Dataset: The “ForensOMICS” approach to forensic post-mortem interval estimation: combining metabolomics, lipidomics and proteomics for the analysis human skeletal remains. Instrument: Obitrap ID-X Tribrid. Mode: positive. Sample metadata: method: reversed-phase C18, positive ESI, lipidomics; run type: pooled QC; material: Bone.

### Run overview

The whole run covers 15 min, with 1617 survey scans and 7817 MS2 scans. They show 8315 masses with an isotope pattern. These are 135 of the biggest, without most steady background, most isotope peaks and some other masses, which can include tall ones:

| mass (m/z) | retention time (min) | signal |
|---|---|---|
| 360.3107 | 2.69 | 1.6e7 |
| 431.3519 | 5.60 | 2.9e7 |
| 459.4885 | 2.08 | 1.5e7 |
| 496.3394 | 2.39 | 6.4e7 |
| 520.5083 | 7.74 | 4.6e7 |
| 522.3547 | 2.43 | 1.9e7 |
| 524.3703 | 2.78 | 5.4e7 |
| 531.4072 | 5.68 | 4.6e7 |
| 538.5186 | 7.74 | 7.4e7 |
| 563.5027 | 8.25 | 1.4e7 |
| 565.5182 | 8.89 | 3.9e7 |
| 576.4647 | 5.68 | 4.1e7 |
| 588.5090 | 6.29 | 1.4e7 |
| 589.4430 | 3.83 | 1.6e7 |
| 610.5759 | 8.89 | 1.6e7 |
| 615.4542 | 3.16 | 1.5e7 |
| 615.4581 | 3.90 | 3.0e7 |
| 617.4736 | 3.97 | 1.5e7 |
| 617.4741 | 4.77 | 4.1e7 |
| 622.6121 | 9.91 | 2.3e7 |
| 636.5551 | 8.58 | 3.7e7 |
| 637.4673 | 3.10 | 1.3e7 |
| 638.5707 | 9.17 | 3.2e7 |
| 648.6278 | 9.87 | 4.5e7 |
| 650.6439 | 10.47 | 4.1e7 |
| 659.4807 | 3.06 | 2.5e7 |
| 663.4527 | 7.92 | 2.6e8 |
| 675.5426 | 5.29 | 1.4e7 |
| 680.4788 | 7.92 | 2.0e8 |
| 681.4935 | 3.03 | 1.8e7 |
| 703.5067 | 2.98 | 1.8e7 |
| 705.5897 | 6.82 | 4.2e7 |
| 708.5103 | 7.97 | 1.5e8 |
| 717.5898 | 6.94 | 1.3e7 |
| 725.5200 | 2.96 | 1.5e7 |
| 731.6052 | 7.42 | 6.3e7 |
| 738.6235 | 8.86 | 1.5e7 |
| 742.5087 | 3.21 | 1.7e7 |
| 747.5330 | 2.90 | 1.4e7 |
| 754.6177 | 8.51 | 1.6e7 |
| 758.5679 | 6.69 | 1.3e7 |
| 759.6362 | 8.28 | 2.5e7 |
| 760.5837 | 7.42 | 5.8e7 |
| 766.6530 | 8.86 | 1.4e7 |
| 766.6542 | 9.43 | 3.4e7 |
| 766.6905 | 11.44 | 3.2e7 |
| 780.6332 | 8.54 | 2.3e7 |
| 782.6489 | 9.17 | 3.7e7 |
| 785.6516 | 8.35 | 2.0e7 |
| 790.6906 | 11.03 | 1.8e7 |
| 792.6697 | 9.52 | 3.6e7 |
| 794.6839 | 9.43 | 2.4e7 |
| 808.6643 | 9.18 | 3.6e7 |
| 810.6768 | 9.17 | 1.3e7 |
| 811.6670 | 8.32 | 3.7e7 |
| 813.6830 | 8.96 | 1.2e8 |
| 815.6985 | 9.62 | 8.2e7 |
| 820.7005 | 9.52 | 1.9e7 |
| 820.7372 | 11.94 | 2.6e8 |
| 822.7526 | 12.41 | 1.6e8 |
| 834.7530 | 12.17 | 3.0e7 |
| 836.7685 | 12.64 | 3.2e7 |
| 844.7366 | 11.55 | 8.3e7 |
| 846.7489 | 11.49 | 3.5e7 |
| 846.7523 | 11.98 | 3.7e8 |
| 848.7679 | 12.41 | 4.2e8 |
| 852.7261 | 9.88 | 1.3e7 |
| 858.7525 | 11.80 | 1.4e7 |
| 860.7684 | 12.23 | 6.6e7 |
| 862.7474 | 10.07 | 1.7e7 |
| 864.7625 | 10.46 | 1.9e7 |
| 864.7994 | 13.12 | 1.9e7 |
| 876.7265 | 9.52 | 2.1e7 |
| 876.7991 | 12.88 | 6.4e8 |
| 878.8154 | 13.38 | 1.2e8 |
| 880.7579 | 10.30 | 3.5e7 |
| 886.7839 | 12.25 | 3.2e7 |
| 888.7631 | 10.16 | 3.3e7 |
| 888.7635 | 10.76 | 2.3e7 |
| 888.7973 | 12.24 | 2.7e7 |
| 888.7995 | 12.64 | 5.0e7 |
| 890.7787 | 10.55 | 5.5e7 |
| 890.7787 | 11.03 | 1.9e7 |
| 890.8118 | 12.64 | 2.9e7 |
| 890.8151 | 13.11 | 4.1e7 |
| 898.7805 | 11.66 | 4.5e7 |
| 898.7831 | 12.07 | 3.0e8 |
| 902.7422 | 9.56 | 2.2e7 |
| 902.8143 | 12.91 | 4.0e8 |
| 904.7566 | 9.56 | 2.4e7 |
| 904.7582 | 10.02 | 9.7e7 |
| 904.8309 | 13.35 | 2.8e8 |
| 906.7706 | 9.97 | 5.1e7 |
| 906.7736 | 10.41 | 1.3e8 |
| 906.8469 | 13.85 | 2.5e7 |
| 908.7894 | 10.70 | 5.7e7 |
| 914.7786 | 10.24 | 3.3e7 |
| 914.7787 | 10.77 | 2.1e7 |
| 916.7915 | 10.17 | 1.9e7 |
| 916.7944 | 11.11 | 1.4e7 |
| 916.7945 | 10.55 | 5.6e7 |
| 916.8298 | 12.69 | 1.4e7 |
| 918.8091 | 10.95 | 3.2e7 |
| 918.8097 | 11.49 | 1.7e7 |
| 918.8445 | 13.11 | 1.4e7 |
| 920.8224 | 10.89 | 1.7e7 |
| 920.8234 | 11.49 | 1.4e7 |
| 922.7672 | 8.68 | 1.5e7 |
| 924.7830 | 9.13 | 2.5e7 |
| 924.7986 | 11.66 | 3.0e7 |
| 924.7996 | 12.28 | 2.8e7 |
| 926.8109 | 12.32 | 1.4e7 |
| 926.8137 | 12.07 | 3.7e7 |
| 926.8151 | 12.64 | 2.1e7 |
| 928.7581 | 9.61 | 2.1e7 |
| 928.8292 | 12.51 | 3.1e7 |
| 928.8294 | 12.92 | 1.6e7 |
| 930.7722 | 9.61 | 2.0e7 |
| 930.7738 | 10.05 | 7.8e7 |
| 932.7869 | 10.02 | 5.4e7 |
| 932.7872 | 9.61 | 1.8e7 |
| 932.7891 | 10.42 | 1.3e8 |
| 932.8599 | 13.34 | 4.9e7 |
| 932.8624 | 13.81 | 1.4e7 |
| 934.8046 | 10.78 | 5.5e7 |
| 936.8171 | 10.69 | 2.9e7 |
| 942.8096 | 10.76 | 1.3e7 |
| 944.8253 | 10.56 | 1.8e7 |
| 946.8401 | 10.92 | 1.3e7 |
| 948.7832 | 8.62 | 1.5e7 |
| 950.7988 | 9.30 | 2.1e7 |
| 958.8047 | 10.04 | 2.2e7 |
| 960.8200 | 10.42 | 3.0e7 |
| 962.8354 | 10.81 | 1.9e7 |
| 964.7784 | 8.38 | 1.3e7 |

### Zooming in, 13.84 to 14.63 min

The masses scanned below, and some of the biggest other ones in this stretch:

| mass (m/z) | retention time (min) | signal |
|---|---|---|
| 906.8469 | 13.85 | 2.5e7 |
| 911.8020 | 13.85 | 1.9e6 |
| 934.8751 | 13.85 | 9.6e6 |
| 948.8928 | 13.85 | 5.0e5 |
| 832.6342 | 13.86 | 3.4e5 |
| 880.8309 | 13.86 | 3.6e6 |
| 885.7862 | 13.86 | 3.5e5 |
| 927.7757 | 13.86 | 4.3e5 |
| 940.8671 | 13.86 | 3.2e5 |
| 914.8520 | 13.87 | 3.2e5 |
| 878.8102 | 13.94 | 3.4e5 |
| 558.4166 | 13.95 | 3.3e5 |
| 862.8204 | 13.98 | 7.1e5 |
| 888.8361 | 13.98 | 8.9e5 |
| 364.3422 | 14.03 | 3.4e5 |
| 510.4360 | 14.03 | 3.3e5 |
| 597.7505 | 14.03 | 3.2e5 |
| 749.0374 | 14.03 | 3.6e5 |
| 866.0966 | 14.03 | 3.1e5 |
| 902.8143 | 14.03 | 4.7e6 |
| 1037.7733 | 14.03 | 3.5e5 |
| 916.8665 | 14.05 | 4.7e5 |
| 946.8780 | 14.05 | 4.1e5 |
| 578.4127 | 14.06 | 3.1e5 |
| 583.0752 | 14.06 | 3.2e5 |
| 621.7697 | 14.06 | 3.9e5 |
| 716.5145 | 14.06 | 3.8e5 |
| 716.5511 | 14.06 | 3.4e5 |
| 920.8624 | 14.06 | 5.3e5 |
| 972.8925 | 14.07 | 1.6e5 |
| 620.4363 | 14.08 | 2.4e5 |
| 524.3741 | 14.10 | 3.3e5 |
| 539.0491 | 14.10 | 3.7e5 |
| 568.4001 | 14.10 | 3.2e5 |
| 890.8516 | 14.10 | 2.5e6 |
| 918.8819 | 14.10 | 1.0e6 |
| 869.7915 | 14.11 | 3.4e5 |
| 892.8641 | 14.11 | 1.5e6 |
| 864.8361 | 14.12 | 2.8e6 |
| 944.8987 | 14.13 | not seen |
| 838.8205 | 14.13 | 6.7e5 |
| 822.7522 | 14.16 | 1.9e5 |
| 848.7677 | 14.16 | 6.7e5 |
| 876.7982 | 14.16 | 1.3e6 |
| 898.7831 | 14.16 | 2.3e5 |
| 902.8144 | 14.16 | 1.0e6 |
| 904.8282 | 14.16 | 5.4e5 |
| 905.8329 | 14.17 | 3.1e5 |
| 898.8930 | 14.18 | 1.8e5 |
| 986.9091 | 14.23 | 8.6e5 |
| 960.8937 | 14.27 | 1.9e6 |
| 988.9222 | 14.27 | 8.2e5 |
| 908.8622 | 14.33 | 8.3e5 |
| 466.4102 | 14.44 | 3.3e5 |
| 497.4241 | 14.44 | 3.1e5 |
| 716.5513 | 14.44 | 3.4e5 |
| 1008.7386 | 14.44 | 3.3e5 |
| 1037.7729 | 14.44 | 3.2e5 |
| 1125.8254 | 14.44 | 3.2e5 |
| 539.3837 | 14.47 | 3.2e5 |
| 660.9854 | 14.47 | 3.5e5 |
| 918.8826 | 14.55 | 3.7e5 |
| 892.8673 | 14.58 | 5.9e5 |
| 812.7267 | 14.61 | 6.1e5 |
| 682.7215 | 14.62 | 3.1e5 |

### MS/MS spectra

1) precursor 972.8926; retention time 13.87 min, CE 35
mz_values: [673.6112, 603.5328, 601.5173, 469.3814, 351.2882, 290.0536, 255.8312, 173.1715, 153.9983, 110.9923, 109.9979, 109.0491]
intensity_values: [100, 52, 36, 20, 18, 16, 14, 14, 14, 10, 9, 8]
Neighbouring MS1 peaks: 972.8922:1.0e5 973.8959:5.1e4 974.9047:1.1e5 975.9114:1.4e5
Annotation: triacylglycerol; TG 59:3; C62H114O6; [M+NH4]+.
Peak formulas, by exact mass:
  109.0491 C3H9O4+
  351.2882 C22H39O3+
  469.3814 C35H49+
  601.5173 C39H69O4+
  603.5328 C39H71O4+
  673.6112 C44H81O4+

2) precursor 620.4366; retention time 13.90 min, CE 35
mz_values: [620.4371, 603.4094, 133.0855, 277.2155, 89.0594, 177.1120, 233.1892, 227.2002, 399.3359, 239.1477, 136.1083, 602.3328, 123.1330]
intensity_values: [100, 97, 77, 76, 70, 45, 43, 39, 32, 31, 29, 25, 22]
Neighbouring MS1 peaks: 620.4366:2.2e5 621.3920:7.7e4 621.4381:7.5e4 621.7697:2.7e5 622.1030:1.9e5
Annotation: Ion C32H62NO10+, likely [M+NH4]+ of C32H58O10; structure open. Confidence 0.94.
Ranked candidates for C32H58O10 [M+NH4]+:
  Igepal CA, CC(C)(C)CC(C)(C)c1ccc(OCCOCCOCCOCCOCCOCCOCCOCCOCCO)cc1 (0.29)
  CCCCCCCCc1ccc(OCCOCCOCCOCCOCCOCCOCCOCCOCCO)cc1 (0.17)
  CCCCCCCCc1ccccc1OCCOCCOCCOCCOCCOCCOCCOCCOCCO (0.03)
  other (0.51)
Peak formulas, by exact mass:
  89.0594 C4H9O2+
  133.0855 C6H13O3+
  177.1120 C8H17O4+
  227.2002 C14H27O2+
  233.1892 C16H25O+
  239.1477 C10H23O6+
  277.2155 C18H29O2+
  603.4094 C32H59O10+ (loss of NH3)
  620.4371 C32H62NO10+ precursor

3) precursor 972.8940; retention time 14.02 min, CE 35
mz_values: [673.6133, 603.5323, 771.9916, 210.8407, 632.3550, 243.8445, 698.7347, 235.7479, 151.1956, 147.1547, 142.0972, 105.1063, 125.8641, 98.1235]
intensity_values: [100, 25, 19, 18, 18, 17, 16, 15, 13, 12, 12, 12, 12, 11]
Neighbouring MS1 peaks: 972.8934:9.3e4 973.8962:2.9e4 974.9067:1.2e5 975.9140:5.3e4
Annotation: Lipid: TG 59:3 (C62H114O6, [M+NH4]+).
Peak formulas, by exact mass:
  603.5323 C39H71O4+
  673.6133 C44H81O4+

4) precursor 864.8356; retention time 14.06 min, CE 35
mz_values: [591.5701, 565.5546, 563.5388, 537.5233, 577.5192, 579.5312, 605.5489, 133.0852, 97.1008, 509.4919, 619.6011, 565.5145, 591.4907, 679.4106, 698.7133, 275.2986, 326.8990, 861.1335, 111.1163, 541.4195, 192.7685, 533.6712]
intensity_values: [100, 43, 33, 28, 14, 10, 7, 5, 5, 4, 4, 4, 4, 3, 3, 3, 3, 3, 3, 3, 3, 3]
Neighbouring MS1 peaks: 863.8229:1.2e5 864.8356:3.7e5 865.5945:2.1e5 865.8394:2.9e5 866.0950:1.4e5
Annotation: Best ion formula, uncertain: C55H110NO5+.
Peak formulas, by exact mass:
  97.1008 C7H13+
  509.4919 C33H65O3+
  537.5233 C35H69O3+
  563.5388 C37H71O3+
  565.5546 C37H73O3+
  579.5312 C37H71O4+
  591.5701 C39H75O3+
  619.6011 C41H79O3+

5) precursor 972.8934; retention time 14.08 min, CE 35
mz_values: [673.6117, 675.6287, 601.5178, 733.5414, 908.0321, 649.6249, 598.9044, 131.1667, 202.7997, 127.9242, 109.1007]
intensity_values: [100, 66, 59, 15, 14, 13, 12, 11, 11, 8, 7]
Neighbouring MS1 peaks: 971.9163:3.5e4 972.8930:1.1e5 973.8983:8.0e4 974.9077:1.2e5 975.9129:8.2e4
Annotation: triacylglycerol; TG 59:3; C62H114O6; [M+NH4]+.
Peak formulas, by exact mass:
  109.1007 C8H13+
  601.5178 C39H69O4+
  673.6117 C44H81O4+
  675.6287 C44H83O4+

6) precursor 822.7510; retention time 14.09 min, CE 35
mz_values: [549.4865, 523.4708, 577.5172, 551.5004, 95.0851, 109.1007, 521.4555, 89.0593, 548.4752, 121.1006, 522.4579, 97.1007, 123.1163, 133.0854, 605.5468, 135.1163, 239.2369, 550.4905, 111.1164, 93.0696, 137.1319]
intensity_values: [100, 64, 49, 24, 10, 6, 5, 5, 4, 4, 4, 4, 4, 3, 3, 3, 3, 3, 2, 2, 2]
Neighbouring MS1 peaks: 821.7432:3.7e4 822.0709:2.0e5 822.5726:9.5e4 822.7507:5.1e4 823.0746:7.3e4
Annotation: Ion C51H100NO6+, likely [M+NH4]+ of C51H96O6; structure open. Confidence 0.97. Class: Glycerolipids.
Peak formulas, by exact mass:
  95.0851 C7H11+
  109.1007 C8H13+
  121.1006 C9H13+
  521.4555 C33H61O4+
  523.4708 C33H63O4+
  549.4865 C35H65O4+
  551.5004 C35H67O4+
  577.5172 C37H69O4+

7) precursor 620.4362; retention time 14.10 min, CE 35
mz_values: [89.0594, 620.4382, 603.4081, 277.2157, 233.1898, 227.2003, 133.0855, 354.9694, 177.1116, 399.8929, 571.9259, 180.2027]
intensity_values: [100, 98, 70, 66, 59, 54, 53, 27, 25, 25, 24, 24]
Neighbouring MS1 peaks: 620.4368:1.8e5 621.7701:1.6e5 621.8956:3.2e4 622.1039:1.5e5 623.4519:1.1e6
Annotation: Ion C32H62NO10+, likely [M+NH4]+ of C32H58O10; structure open. Confidence 0.94.
Ranked candidates for C32H58O10 [M+NH4]+:
  Igepal CA, CC(C)(C)CC(C)(C)c1ccc(OCCOCCOCCOCCOCCOCCOCCOCCOCCO)cc1 (0.29)
  CCCCCCCCc1ccc(OCCOCCOCCOCCOCCOCCOCCOCCOCCO)cc1 (0.17)
  CCCCCCCCc1ccccc1OCCOCCOCCOCCOCCOCCOCCOCCOCCO (0.03)
  other (0.51)
Peak formulas, by exact mass:
  89.0594 C4H9O2+
  133.0855 C6H13O3+
  177.1116 C8H17O4+
  227.2003 C14H27O2+
  233.1898 C16H25O+
  277.2157 C18H29O2+
  603.4081 C32H59O10+ (loss of NH3)
  620.4382 C32H62NO10+ precursor

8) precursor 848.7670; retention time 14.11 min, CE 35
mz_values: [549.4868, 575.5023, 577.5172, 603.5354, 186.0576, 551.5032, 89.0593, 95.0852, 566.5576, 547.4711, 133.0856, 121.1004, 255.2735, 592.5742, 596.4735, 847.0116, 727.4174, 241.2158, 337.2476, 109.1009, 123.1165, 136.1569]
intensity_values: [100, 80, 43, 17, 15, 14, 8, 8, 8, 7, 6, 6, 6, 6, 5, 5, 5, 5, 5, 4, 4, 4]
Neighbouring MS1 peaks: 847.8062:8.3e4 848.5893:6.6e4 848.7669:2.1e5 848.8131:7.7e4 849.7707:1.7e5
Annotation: triacylglycerol; TG 50:2; C53H98O6; [M+NH4]+.
Peak formulas, by exact mass:
  95.0852 C7H11+
  109.1009 C8H13+
  121.1004 C9H13+
  123.1165 C9H15+
  241.2158 C15H29O2+
  547.4711 C35H63O4+
  549.4868 C35H65O4+
  551.5032 C35H67O4+
  575.5023 C37H67O4+
  577.5172 C37H69O4+

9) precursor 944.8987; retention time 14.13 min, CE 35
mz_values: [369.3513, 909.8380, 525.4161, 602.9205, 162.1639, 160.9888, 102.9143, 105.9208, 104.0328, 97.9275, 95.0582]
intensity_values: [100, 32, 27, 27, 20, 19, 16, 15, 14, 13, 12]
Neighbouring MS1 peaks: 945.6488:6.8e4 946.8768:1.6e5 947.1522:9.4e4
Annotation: Best ion formula, uncertain: C61H118NO5+.

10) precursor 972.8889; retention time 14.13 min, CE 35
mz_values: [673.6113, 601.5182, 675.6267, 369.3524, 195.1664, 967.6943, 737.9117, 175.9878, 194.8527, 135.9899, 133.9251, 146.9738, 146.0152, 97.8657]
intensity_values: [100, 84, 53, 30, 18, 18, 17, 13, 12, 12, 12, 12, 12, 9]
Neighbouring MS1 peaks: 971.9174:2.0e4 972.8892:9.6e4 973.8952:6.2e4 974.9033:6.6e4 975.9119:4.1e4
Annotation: triacylglycerol; TG 59:3; C62H114O6; [M+NH4]+.
Peak formulas, by exact mass:
  601.5182 C39H69O4+
  673.6113 C44H81O4+
  675.6267 C44H83O4+

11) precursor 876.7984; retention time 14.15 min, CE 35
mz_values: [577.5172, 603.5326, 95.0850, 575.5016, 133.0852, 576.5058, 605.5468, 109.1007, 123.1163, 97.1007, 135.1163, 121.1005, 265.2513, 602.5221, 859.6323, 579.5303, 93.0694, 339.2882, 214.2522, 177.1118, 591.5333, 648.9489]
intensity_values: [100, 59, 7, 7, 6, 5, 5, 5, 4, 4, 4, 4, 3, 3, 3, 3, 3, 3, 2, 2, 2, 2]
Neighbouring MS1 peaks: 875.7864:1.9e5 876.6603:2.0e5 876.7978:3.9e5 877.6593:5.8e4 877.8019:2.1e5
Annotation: [M+NH4]+ of TG 52:2, C55H102O6 (rule-based lipid annotation).
Peak formulas, by exact mass:
  95.0850 C7H11+
  97.1007 C7H13+
  109.1007 C8H13+
  123.1163 C9H15+
  575.5016 C37H67O4+
  577.5172 C37H69O4+
  603.5326 C39H71O4+
  605.5468 C39H73O4+

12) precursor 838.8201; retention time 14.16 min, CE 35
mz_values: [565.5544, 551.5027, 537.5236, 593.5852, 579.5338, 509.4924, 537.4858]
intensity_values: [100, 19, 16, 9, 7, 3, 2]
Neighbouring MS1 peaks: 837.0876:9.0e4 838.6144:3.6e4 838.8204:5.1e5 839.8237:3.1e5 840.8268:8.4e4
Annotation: Best ion formula, uncertain: C53H108NO5+.
Peak formulas, by exact mass:
  537.5236 C35H69O3+
  565.5544 C37H73O3+
  593.5852 C39H77O3+

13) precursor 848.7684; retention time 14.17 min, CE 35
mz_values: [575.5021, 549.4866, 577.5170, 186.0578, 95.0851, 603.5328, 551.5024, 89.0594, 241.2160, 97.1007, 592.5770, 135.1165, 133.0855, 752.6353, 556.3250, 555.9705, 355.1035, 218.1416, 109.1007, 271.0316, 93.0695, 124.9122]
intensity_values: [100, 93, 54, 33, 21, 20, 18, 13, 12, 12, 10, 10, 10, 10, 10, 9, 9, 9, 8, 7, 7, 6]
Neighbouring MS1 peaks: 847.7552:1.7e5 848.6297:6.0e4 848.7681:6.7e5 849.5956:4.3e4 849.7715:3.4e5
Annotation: [M+NH4]+ of TG 50:2, C53H98O6 (rule-based lipid annotation).
Peak formulas, by exact mass:
  93.0695 C7H9+
  95.0851 C7H11+
  97.1007 C7H13+
  109.1007 C8H13+
  135.1165 C10H15+
  241.2160 C15H29O2+
  549.4866 C35H65O4+
  551.5024 C35H67O4+
  575.5021 C37H67O4+
  577.5170 C37H69O4+
  603.5328 C39H71O4+

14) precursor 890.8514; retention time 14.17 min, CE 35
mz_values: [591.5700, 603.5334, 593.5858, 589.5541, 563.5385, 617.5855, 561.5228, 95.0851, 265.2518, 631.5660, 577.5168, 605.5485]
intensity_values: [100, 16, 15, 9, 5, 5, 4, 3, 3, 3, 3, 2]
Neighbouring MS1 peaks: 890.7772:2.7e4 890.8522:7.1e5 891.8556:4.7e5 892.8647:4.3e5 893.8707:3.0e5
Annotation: Best ion formula, uncertain: C57H112NO5+.
Peak formulas, by exact mass:
  561.5228 C37H69O3+
  563.5385 C37H71O3+
  589.5541 C39H73O3+
  591.5700 C39H75O3+
  593.5858 C39H77O3+
  617.5855 C41H77O3+

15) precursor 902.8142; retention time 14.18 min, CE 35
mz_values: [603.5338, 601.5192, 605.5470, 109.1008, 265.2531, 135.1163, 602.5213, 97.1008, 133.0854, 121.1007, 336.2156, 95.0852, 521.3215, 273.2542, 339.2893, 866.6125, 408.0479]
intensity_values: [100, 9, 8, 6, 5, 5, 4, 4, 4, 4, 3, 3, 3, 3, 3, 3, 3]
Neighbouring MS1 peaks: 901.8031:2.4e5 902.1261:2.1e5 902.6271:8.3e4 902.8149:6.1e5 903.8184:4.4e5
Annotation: triacylglycerol; TG 54:3; C57H104O6; [M+NH4]+.
Peak formulas, by exact mass:
  109.1008 C8H13+
  135.1163 C10H15+
  601.5192 C39H69O4+
  603.5338 C39H71O4+
  605.5470 C39H73O4+

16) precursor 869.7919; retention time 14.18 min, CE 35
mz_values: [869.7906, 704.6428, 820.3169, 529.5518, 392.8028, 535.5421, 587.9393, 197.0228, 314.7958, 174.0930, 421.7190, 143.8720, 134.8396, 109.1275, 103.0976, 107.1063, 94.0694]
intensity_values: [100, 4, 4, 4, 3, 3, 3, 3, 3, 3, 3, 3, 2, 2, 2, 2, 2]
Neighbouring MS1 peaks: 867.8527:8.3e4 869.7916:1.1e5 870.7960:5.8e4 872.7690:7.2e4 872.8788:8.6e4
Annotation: Composition C55H106NaO5+; not identified further. This ion alone may not settle the call.

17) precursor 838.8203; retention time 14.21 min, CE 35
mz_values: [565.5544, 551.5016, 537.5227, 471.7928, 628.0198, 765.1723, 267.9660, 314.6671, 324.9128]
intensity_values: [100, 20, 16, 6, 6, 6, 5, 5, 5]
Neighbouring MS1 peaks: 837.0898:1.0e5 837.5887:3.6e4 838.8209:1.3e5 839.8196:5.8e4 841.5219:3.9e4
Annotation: Best ion formula, uncertain: C53H108NO5+.
Peak formulas, by exact mass:
  537.5227 C35H69O3+
  565.5544 C37H73O3+

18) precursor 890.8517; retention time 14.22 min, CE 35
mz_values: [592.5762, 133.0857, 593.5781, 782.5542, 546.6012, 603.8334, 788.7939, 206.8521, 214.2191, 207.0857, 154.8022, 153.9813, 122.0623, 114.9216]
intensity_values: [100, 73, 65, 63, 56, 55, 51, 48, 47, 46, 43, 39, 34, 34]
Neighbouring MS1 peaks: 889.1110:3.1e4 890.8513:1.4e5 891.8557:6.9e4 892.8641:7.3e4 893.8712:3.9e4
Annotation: Best ion formula, uncertain: C57H112NO5+.

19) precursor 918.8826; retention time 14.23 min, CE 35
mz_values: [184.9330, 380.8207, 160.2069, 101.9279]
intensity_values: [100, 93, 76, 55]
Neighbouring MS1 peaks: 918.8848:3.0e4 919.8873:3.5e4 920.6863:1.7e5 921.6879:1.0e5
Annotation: Best ion formula, uncertain: C59H116NO5+. A better scan would help confirm this. Much of the strong signal is not assigned to this ion.

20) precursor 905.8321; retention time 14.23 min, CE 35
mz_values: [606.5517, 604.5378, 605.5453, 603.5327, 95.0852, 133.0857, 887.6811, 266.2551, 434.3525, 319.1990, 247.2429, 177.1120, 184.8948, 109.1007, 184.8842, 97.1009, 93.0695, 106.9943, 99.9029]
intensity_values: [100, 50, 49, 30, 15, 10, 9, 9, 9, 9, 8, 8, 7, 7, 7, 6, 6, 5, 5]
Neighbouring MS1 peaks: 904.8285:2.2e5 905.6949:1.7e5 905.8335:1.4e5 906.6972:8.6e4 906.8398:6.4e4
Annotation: Composition C57H110NO6+; not identified further. What was isolated is the M+1 isotope of that ion. The spectrum may be mixed.

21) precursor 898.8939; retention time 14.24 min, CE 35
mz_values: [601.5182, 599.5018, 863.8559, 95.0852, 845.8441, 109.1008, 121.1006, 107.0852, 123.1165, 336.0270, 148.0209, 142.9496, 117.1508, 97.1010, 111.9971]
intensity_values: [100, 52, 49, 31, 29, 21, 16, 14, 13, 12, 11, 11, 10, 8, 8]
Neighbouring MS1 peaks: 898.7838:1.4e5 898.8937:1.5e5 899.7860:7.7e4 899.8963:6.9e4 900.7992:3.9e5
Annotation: Composition C60H116NO3+; not identified further. A better scan would help confirm this. Much of the strong signal is not assigned to this ion.

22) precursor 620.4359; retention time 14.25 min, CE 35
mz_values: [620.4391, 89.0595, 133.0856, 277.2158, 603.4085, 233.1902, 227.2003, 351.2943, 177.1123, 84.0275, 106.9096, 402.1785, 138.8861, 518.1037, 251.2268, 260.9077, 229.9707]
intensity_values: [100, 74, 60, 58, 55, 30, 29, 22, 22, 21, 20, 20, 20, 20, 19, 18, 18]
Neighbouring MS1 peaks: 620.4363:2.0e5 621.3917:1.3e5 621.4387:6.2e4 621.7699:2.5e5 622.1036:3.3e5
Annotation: Losses from the precursor: NH3 to 603.4085. Small ions: 133.0856 C6H13O3+, 89.0595 C4H9O2+. Commonly read as 133.0856 (polyethylene glycol unit), 89.0595 (polyethylene glycol unit), though other structures fit.

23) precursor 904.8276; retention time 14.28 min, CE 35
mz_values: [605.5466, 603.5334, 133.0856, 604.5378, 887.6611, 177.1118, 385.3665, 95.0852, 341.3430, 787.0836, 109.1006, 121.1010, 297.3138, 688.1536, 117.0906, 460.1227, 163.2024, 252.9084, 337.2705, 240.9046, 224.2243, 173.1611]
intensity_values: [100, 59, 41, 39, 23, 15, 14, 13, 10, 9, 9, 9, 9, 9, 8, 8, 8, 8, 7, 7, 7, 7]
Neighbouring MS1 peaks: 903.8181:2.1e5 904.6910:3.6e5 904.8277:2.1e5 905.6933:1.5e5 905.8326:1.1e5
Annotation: Ion C57H110NO6+, likely [M+NH4]+ of C57H106O6; structure open. Confidence 0.88. Class: Glycerolipids. The spectrum may be mixed.
Peak formulas, by exact mass:
  95.0852 C7H11+
  109.1006 C8H13+
  117.0906 C6H13O2+
  121.1010 C9H13+
  297.3138 C20H41O+
  385.3665 C24H49O3+
  603.5334 C39H71O4+
  605.5466 C39H73O4+

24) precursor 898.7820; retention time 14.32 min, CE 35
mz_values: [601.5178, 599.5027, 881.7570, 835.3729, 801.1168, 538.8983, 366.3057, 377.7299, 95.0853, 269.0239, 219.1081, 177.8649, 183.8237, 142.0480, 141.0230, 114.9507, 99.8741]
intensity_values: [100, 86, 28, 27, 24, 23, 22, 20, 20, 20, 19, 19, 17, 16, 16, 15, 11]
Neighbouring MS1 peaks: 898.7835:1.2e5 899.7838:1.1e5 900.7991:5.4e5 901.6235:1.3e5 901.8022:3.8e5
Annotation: Best ion formula, uncertain: C57H104NO6+.

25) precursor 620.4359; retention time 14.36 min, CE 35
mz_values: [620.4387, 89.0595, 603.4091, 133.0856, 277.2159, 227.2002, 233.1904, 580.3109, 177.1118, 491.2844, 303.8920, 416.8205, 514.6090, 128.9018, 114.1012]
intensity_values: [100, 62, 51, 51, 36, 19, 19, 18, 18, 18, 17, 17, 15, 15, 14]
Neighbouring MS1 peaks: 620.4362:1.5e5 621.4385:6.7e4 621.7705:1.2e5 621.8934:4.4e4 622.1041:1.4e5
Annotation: Losses from the precursor: NH3 to 603.4091. Small ions: 133.0856 C6H13O3+, 89.0595 C4H9O2+. Commonly read as 133.0856 (polyethylene glycol unit), 89.0595 (polyethylene glycol unit), though other structures fit.

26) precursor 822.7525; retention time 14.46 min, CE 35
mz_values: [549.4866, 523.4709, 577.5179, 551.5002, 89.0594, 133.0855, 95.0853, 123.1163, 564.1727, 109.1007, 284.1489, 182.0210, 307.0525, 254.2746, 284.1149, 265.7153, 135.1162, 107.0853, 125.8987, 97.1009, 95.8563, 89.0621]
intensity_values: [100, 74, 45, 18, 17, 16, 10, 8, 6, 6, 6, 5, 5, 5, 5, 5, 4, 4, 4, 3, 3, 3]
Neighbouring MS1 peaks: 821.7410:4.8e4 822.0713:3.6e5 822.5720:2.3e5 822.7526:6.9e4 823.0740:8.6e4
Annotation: Ion C51H100NO6+, likely [M+NH4]+ of C51H96O6; structure open. Confidence 0.98. Class: Glycerolipids.
Peak formulas, by exact mass:
  95.0853 C7H11+
  107.0853 C8H11+
  109.1007 C8H13+
  123.1163 C9H15+
  135.1162 C10H15+
  284.1489 C14H22NO5+
  523.4709 C33H63O4+
  549.4866 C35H65O4+
  551.5002 C35H67O4+
  577.5179 C37H69O4+

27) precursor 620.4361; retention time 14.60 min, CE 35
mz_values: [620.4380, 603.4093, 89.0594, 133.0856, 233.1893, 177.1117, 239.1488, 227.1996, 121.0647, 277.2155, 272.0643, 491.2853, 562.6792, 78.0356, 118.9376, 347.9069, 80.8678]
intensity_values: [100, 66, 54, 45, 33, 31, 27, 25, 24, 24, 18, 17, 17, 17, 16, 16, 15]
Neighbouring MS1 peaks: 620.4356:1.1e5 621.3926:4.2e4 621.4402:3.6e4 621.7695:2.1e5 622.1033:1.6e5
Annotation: Ion C32H62NO10+, likely [M+NH4]+ of C32H58O10; structure open. Confidence 0.94.
Ranked candidates for C32H58O10 [M+NH4]+:
  Igepal CA, CC(C)(C)CC(C)(C)c1ccc(OCCOCCOCCOCCOCCOCCOCCOCCOCCO)cc1 (0.29)
  CCCCCCCCc1ccc(OCCOCCOCCOCCOCCOCCOCCOCCOCCO)cc1 (0.17)
  CCCCCCCCc1ccccc1OCCOCCOCCOCCOCCOCCOCCOCCOCCO (0.03)
  other (0.51)
Peak formulas, by exact mass:
  89.0594 C4H9O2+
  121.0647 C8H9O+
  133.0856 C6H13O3+
  177.1117 C8H17O4+
  227.1996 C14H27O2+
  233.1893 C16H25O+
  239.1488 C10H23O6+
  277.2155 C18H29O2+
  491.2853 C24H43O10+ (loss of C8H19N)
  603.4093 C32H59O10+ (loss of NH3)
  620.4380 C32H62NO10+ precursor

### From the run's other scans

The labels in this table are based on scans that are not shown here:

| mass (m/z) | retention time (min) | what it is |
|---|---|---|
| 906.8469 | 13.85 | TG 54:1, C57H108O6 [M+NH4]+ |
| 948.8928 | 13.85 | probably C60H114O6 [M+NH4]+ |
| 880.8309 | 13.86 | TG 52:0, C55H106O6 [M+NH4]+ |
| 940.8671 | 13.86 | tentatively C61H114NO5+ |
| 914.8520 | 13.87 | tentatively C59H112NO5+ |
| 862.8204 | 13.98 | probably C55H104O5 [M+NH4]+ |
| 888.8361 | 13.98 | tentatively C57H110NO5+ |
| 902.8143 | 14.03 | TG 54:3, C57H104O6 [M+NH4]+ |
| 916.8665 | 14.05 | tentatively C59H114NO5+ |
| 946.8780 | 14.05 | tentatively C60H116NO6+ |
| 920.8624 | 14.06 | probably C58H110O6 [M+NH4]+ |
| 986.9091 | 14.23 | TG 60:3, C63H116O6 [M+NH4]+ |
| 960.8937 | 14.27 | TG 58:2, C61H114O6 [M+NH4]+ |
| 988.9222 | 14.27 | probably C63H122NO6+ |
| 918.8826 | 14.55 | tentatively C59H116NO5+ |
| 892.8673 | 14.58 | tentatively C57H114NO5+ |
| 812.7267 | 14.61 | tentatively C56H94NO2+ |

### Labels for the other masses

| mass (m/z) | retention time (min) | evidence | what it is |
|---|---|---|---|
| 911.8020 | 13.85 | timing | probably [M+Na]+ of the molecule that gives 906.8469 (TG 54:1) |
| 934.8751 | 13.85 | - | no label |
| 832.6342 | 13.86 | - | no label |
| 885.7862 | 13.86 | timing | probably [M+Na]+ of the molecule that gives 880.8309 (TG 52:0) |
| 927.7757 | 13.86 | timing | probably [M+K]+ of the molecule that gives 906.8469 (TG 54:1) |
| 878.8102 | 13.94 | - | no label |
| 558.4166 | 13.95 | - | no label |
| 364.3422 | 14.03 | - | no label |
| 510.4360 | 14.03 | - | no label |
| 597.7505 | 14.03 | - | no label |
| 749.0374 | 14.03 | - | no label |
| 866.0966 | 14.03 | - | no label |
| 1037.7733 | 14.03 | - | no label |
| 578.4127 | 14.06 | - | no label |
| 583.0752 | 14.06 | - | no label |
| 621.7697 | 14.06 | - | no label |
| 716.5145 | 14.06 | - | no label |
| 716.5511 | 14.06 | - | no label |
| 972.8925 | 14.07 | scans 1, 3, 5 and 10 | TG 59:3, C62H114O6 [M+NH4]+ |
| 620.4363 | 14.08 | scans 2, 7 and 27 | probably C32H58O10 [M+NH4]+ |
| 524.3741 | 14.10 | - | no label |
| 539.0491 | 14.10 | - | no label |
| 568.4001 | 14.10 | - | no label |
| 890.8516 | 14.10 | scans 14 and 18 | tentatively C57H112NO5+ |
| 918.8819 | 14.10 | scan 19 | tentatively C59H116NO5+ (the spectrum may be mixed) |
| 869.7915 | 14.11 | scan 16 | probably C55H106NaO5+ |
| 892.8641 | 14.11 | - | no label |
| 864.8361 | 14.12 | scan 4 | tentatively C55H110NO5+ |
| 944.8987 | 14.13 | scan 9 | tentatively C61H118NO5+ (not in the survey scan, so doubtful) |
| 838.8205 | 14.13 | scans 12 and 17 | tentatively C53H108NO5+ |
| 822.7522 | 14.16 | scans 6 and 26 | probably C51H96O6 [M+NH4]+ |
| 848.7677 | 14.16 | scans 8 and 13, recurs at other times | TG 50:2, C53H98O6 [M+NH4]+ (perhaps background, or a peak's tail) |
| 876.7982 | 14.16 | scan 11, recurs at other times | TG 52:2, C55H102O6 [M+NH4]+ (perhaps background, or a peak's tail) |
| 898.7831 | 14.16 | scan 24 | tentatively C57H104NO6+ |
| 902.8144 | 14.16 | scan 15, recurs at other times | TG 54:3, C57H104O6 [M+NH4]+ (perhaps background, or a peak's tail) |
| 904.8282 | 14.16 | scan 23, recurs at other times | probably C57H106O6 [M+NH4]+ (the spectrum may be mixed) (perhaps background, or a peak's tail) |
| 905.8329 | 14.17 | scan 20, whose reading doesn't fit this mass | no label |
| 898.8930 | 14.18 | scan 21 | probably C60H116NO3+ (the spectrum may be mixed) |
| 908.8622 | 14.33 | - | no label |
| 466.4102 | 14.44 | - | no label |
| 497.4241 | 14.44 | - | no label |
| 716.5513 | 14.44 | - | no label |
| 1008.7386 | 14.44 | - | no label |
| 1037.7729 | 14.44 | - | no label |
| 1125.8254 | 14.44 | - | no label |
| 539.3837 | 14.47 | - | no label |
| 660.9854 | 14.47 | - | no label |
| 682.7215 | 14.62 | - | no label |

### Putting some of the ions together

- At 13.85 min, 3 masses probably come from one molecule, TG 54:1 (C57H108O6): 906.8469 [M+NH4]+, 911.8020 [M+Na]+ and 927.7757 [M+K]+.
- At 13.86 min, 2 masses probably come from one molecule, TG 52:0 (C55H106O6): 880.8309 [M+NH4]+ and 885.7862 [M+Na]+.